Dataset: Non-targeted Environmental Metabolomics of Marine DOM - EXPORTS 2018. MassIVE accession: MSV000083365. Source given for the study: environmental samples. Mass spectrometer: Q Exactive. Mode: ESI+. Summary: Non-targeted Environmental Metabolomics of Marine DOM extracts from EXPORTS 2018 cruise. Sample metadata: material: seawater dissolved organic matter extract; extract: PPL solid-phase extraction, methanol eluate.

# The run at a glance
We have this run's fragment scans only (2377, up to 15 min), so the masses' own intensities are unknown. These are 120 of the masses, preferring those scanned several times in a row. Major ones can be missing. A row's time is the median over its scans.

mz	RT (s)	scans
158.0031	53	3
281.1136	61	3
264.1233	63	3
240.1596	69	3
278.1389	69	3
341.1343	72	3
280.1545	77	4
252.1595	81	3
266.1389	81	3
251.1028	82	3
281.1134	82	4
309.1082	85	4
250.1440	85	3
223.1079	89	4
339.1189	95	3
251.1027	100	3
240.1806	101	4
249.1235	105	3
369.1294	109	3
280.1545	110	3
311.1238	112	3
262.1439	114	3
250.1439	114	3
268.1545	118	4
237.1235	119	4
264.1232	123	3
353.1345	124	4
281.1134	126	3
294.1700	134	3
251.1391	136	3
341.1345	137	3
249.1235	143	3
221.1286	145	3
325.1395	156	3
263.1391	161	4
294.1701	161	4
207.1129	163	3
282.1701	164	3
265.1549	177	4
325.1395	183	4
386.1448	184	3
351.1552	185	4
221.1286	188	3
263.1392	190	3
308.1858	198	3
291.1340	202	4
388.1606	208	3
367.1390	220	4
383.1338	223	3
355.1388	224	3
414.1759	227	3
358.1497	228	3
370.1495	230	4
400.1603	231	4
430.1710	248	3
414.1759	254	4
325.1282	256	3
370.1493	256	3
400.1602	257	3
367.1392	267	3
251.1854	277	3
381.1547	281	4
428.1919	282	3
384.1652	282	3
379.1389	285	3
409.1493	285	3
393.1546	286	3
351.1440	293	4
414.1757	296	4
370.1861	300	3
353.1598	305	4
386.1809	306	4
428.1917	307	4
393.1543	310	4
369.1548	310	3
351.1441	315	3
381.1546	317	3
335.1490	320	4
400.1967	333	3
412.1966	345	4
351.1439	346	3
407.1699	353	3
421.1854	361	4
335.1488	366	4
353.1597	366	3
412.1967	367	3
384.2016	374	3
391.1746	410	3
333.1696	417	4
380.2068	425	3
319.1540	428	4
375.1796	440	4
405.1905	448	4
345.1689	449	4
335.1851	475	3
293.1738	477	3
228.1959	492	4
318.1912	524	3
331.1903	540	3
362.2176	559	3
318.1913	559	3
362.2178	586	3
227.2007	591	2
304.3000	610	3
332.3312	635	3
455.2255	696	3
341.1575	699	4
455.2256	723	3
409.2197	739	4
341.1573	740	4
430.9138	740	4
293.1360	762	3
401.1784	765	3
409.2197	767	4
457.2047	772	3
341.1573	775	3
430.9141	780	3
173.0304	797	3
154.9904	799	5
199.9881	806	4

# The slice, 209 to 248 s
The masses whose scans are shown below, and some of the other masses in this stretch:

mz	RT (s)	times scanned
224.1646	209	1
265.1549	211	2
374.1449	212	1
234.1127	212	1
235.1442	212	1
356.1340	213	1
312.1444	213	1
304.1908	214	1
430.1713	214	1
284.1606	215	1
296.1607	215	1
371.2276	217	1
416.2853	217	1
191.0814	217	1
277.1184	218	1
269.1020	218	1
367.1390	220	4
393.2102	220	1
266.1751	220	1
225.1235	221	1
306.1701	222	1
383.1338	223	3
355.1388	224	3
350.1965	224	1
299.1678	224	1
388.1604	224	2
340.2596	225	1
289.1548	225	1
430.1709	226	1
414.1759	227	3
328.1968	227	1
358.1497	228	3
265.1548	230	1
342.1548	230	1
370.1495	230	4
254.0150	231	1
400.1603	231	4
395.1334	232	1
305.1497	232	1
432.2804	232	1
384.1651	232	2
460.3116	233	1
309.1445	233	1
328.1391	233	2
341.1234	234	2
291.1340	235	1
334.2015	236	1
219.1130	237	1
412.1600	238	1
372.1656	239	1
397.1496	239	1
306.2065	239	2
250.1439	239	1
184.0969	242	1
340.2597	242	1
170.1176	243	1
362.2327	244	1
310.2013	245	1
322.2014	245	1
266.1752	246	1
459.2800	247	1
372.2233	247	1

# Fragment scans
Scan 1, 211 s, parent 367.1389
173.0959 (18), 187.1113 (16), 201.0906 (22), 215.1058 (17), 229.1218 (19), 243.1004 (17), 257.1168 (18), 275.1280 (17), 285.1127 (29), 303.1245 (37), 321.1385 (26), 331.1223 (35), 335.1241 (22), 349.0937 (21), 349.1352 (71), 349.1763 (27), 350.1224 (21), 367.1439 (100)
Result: The ion is C18H23O8+. This scan alone may not settle the call.

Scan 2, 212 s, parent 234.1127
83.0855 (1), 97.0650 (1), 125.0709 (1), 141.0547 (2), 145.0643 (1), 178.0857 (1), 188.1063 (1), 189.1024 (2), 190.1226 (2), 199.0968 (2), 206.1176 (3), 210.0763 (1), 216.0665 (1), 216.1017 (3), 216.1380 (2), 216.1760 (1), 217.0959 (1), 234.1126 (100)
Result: The ion is C13H16NO3+. Estimated probability 0.97.

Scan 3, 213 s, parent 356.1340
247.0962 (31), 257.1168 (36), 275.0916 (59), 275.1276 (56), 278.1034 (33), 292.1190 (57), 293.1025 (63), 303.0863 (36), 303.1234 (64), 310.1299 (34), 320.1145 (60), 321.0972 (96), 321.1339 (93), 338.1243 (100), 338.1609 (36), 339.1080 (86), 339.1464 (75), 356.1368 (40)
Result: The ion is C16H22NO8+. Estimated probability 0.94.

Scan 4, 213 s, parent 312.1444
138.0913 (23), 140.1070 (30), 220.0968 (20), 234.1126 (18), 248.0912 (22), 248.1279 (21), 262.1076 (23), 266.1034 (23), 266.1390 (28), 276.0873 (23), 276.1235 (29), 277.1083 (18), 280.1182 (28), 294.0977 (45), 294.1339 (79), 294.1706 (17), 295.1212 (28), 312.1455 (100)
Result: Precursor loses H2O to 294.1339, CH4O to 280.1182, 2 H2O to 276.1235, CH2O2 to 266.1390. C15H22NO6+; most likely C15H21NO6 as [M+H]+. No structure assigned. This scan alone may not settle the call. Estimated probability 0.74.

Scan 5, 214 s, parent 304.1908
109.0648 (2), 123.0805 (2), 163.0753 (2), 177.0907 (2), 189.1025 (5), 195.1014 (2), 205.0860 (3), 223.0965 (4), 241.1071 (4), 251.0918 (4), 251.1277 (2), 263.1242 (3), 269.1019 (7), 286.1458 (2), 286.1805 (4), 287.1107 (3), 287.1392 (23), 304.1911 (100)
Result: Precursor loses H2O to 286.1805. Ion formula probably C18H26NO3+.

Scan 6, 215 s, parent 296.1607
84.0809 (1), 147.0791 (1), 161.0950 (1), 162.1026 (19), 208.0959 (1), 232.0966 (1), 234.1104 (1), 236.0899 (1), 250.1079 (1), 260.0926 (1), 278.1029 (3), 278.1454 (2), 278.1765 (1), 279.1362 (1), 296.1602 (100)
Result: Ion formula probably C14H22N3O4+. This ion alone may not settle the call. Estimated probability 0.85.

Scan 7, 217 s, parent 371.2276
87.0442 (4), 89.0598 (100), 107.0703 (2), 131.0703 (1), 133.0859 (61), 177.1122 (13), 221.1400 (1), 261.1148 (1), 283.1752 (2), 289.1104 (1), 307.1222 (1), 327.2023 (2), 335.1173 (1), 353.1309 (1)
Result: C16H34O9, seen as [M+H]+; assigned to Octaethylene glycol, OCCOCCOCCOCCOCCOCCOCCOCCO. Estimated probability 0.92. Class: Organooxygen compounds.
Candidates for C16H34O9 [M+H]+, with the chance of each:
Octaethylene glycol, OCCOCCOCCOCCOCCOCCOCCOCCO, p=92%
other, p=8%

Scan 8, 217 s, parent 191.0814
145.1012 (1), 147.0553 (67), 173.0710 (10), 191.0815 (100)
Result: Precursor loses H2O to 173.0710. Ion formula probably C10H11N2O2+. Estimated probability 0.74.

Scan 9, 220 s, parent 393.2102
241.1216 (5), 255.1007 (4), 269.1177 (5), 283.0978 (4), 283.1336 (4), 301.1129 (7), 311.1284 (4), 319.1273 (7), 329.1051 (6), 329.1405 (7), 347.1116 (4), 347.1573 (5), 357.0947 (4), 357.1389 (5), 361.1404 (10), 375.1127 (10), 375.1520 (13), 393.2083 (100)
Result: Elutes with scan 7, and the two masses fit one molecule, C16H34O9, as [M+H]+ there and [M+Na]+ here. So this ion is probably C16H34NaO9+.

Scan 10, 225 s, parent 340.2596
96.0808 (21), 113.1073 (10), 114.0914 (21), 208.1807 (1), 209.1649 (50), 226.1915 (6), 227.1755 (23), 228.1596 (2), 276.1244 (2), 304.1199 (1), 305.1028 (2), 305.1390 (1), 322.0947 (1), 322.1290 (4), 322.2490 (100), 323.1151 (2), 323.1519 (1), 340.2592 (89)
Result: Precursor loses H2O to 322.2490. [M+H]+ of C18H33N3O3, probably O=C1CCCCCNC(=O)CCCCCNC(=O)CCCCCN1. Estimated probability 0.75.
Candidates for C18H33N3O3 [M+H]+, with the chance of each:
O=C1CCCCCNC(=O)CCCCCNC(=O)CCCCCN1, p=75%
other, p=25%

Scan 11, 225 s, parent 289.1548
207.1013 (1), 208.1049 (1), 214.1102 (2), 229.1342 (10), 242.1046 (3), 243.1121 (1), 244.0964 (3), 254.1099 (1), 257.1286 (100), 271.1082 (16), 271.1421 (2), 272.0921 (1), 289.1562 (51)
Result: Precursor loses CH4O to 257.1286, C2H4O2 to 229.1342. [M+H]+ of C16H20N2O3; best candidate, uncertain: COC(=O)c1ccc(C)cc1C1=NC(C)(C(C)C)C(=O)N1. Estimated probability 0.62.
Candidates for C16H20N2O3 [M+H]+, with the chance of each:
COC(=O)c1ccc(C)cc1C1=NC(C)(C(C)C)C(=O)N1, p=62%
Imazamethabenz methyl (meta), COC(=O)c1cc(C)ccc1C1=NC(C)(C(C)C)C(=O)N1, p=16%
Rollipyrrole, C=CC1=C(C)C(=O)NC1(C=C1NC(=O)C(CC)=C1C)OC, p=6%
CCC1=C(C)C(=O)NC1=Cc1[nH]c(C)c(C(=O)OC)c1C, p=4%
other, p=12%

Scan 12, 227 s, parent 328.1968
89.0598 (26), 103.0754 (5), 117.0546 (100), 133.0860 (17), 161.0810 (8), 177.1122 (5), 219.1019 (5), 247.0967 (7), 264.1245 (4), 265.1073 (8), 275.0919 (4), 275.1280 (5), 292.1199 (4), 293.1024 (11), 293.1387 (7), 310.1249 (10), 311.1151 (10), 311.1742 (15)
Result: Tentatively COC(=O)COCCOCCOCCOCCOCCO or a related isomer (C13H26O8, [M+NH4]+). Estimated probability 0.52.
Candidates for C13H26O8 [M+NH4]+, with the chance of each:
COC(=O)COCCOCCOCCOCCOCCO, p=24%
other, p=76%

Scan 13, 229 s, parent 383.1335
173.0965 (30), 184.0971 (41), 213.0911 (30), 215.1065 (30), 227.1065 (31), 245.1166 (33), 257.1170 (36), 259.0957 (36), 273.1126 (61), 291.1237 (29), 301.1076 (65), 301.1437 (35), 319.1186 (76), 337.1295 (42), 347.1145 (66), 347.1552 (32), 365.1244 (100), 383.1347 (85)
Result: Precursor loses CH2O2 + H2O to 319.1186. C18H23O9+; most likely C18H22O9 as [M+H]+. No structure assigned. Estimated probability 0.93.

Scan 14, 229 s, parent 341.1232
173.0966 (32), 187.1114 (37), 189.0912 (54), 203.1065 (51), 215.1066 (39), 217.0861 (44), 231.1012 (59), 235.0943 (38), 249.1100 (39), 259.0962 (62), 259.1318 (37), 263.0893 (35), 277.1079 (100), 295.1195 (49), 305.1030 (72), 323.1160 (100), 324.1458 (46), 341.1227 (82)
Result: Precursor loses 2 H2O to 305.1030, CH2O2 + H2O to 277.1079. C16H21O8+; most likely C16H20O8 as [M+H]+. No structure assigned. Estimated probability 0.94.

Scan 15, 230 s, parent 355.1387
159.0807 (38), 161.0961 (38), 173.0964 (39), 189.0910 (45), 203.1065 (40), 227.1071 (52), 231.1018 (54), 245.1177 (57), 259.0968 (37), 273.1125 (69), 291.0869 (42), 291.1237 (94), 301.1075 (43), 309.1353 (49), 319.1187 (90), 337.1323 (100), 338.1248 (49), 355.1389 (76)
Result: Precursor loses 2 H2O to 319.1187, 3 H2O to 301.1075, CH2O2 + H2O to 291.1237. C17H23O8+; most likely C17H22O8 as [M+H]+. No structure assigned. Estimated probability 0.91.

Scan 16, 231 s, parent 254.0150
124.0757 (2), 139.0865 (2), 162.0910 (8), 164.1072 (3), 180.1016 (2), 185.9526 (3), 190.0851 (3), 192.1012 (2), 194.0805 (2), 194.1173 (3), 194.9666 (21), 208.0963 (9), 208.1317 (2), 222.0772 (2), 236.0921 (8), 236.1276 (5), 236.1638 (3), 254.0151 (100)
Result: Precursor loses C5H8 to 185.9526.

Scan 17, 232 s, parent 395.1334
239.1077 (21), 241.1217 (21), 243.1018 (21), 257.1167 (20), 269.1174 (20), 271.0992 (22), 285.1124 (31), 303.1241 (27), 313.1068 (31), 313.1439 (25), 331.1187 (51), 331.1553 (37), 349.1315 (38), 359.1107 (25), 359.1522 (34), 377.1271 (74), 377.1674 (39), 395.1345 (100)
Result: C19H23O9+; most likely C19H22O9 as [M+H]+. No structure assigned. Estimated probability 0.87.

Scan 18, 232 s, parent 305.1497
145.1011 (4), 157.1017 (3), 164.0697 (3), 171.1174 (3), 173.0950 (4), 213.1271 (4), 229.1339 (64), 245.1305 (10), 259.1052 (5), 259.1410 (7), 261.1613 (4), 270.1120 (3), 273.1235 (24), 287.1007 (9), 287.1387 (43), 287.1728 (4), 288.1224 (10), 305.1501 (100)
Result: Precursor loses NH3 to 288.1224, H2O to 287.1387, CH4O to 273.1235. C16H21N2O4+; most likely C16H20N2O4 as [M+H]+. No structure assigned. This scan alone may not settle the call. Estimated probability 0.82.

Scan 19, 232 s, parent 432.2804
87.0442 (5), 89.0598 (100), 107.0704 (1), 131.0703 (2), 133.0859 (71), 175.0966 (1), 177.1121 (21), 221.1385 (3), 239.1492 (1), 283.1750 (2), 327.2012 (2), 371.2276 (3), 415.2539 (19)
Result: Precursor loses NH3 to 415.2539. [M+NH4]+ of C18H38O10, probably Nonaethylene glycol, OCCOCCOCCOCCOCCOCCOCCOCCOCCO. Estimated probability 0.88. Class: Organooxygen compounds.
Candidates for C18H38O10 [M+NH4]+, with the chance of each:
Nonaethylene glycol, OCCOCCOCCOCCOCCOCCOCCOCCOCCO, p=88%
other, p=12%

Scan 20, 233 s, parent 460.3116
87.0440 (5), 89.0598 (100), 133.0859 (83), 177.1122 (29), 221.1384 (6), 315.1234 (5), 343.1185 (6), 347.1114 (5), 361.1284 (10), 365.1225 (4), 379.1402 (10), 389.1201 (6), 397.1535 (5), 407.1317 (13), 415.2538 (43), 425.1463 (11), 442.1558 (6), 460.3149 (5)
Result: C20H46NO10+; most likely C20H42O10 as [M+NH4]+. No structure assigned. Estimated probability 0.95.

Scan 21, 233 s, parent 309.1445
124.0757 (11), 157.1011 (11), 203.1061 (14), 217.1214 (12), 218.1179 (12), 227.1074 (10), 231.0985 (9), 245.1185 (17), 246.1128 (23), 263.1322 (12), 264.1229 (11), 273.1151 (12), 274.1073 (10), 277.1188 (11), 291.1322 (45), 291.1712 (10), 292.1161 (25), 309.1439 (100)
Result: Precursor loses CH4O to 277.1188, H2O + NH3 to 274.1073, CH3NO to 264.1229, C6H6 to 231.0985. The ion is C15H21N2O5+. Estimated probability 0.99.

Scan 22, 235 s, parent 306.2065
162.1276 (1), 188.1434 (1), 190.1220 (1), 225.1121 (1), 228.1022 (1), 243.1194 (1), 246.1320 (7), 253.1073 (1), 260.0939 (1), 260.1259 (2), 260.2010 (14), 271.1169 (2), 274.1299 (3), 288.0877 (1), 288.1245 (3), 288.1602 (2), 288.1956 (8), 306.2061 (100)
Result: Precursor loses H2O to 288.1956, CH2O2 to 260.2010. C18H28NO3+; most likely C18H27NO3 as [M+H]+. No structure assigned. Estimated probability 0.84.

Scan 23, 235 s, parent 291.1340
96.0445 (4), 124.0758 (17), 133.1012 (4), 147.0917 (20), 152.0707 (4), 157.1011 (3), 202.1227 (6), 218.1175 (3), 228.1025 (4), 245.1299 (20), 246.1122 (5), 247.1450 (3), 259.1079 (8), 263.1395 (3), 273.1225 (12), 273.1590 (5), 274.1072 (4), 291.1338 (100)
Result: Precursor loses NH3 to 274.1072, H2O to 273.1225, CH4O to 259.1079, CH3NO to 246.1122. The ion is C15H19N2O4+. Estimated probability 0.99.

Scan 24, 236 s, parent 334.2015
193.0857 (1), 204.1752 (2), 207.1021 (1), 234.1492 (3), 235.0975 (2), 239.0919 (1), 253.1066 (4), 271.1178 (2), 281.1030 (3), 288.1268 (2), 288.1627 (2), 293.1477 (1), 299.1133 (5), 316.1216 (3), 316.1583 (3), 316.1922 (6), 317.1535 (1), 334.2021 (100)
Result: C19H28NO4+; most likely C19H27NO4 as [M+H]+. No structure assigned.

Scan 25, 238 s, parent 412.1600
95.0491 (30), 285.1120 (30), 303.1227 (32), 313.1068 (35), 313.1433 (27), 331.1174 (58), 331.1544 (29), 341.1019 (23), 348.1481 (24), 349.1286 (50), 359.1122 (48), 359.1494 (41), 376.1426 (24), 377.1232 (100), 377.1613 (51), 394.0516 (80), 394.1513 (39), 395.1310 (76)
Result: Precursor loses H2O + NH3 to 377.1232. C19H26NO9+; most likely C19H22O9 as [M+NH4]+. No structure assigned. Estimated probability 0.71.

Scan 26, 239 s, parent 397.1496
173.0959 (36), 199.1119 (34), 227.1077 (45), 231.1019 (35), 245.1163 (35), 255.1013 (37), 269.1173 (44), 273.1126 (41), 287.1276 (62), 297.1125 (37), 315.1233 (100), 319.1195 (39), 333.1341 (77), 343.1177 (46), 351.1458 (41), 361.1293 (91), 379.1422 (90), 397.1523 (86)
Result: Precursor loses 2 H2O to 361.1293, 3 H2O to 343.1177, CH2O2 + H2O to 333.1341. Fragments with one fitting formula: 173.0959 C12H13O+.

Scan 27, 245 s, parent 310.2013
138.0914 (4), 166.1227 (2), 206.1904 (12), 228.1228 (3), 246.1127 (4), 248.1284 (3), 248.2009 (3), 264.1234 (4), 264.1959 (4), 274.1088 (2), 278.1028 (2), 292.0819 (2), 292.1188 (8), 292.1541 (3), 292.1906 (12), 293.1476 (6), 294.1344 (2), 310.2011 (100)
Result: The ion is C17H28NO4+. Estimated probability 1.00.

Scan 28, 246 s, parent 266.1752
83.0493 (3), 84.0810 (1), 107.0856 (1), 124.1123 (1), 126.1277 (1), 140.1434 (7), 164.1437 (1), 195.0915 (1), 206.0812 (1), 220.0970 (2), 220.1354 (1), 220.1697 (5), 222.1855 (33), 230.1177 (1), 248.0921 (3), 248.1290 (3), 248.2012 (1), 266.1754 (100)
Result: The ion is C15H24NO3+. Estimated probability 0.99.

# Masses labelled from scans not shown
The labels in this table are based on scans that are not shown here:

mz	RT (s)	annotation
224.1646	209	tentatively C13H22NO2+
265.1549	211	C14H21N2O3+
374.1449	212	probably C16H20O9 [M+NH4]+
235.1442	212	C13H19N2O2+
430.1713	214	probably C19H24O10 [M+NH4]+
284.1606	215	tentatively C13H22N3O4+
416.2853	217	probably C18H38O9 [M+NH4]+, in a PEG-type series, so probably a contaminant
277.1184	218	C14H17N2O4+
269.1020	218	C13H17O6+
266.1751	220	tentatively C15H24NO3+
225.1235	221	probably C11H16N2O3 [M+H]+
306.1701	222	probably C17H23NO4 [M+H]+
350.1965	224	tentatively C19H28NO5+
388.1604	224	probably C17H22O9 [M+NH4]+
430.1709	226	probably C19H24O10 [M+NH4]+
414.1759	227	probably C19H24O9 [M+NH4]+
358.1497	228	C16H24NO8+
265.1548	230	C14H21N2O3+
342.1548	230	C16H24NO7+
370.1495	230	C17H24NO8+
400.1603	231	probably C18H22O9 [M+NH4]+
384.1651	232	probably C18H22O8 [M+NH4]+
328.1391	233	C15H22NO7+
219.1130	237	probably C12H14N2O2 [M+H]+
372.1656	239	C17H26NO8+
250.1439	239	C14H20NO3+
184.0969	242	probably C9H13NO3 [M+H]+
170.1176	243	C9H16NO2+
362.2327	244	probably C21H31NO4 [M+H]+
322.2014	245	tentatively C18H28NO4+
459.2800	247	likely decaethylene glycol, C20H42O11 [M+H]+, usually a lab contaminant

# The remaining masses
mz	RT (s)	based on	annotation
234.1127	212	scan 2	C13H16NO3+
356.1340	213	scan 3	C16H22NO8+
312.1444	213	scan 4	probably C15H21NO6 [M+H]+
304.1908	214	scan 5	tentatively C18H26NO3+
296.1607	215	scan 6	tentatively C14H22N3O4+
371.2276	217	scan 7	Octaethylene glycol, C16H34O9 [M+H]+, usually a lab contaminant
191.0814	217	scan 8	tentatively C10H11N2O2+
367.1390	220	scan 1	probably C18H23O8+
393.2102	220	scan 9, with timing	probably [M+Na]+ of the molecule that gives 371.2276 (Octaethylene glycol), usually a lab contaminant
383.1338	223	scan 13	probably C18H22O9 [M+H]+
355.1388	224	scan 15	probably C17H22O8 [M+H]+
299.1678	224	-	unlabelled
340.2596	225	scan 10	likely O=C1CCCCCNC(=O)CCCCCNC(=O)CCCCCN1, C18H33N3O3 [M+H]+, usually a lab contaminant
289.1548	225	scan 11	tentatively COC(=O)c1ccc(C)cc1C1=NC(C)(C(C)C)C(=O)N1, C16H20N2O3 [M+H]+
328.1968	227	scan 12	tentatively COC(=O)COCCOCCOCCOCCOCCO or an isomer, C13H26O8 [M+NH4]+, usually a lab contaminant
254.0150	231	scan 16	unlabelled
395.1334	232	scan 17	probably C19H22O9 [M+H]+
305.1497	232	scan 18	probably C16H20N2O4 [M+H]+
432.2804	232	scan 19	likely Nonaethylene glycol, C18H38O10 [M+NH4]+, usually a lab contaminant
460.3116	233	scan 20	probably C20H42O10 [M+NH4]+, in a PEG-type series, so probably a contaminant
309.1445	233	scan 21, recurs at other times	C15H21N2O5+ (perhaps background, or a peak's tail)
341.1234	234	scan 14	probably C16H20O8 [M+H]+
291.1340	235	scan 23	C15H19N2O4+
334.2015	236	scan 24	probably C19H27NO4 [M+H]+
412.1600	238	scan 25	probably C19H22O9 [M+NH4]+
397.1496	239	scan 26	unlabelled
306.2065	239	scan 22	probably C18H27NO3 [M+H]+
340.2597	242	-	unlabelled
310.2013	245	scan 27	C17H28NO4+
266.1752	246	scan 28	C15H24NO3+
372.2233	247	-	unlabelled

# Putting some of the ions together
- At 217 s, 2 masses probably come from one molecule, Octaethylene glycol (C16H34O9), usually a lab contaminant: 371.2276 [M+H]+ and 393.2102 [M+Na]+.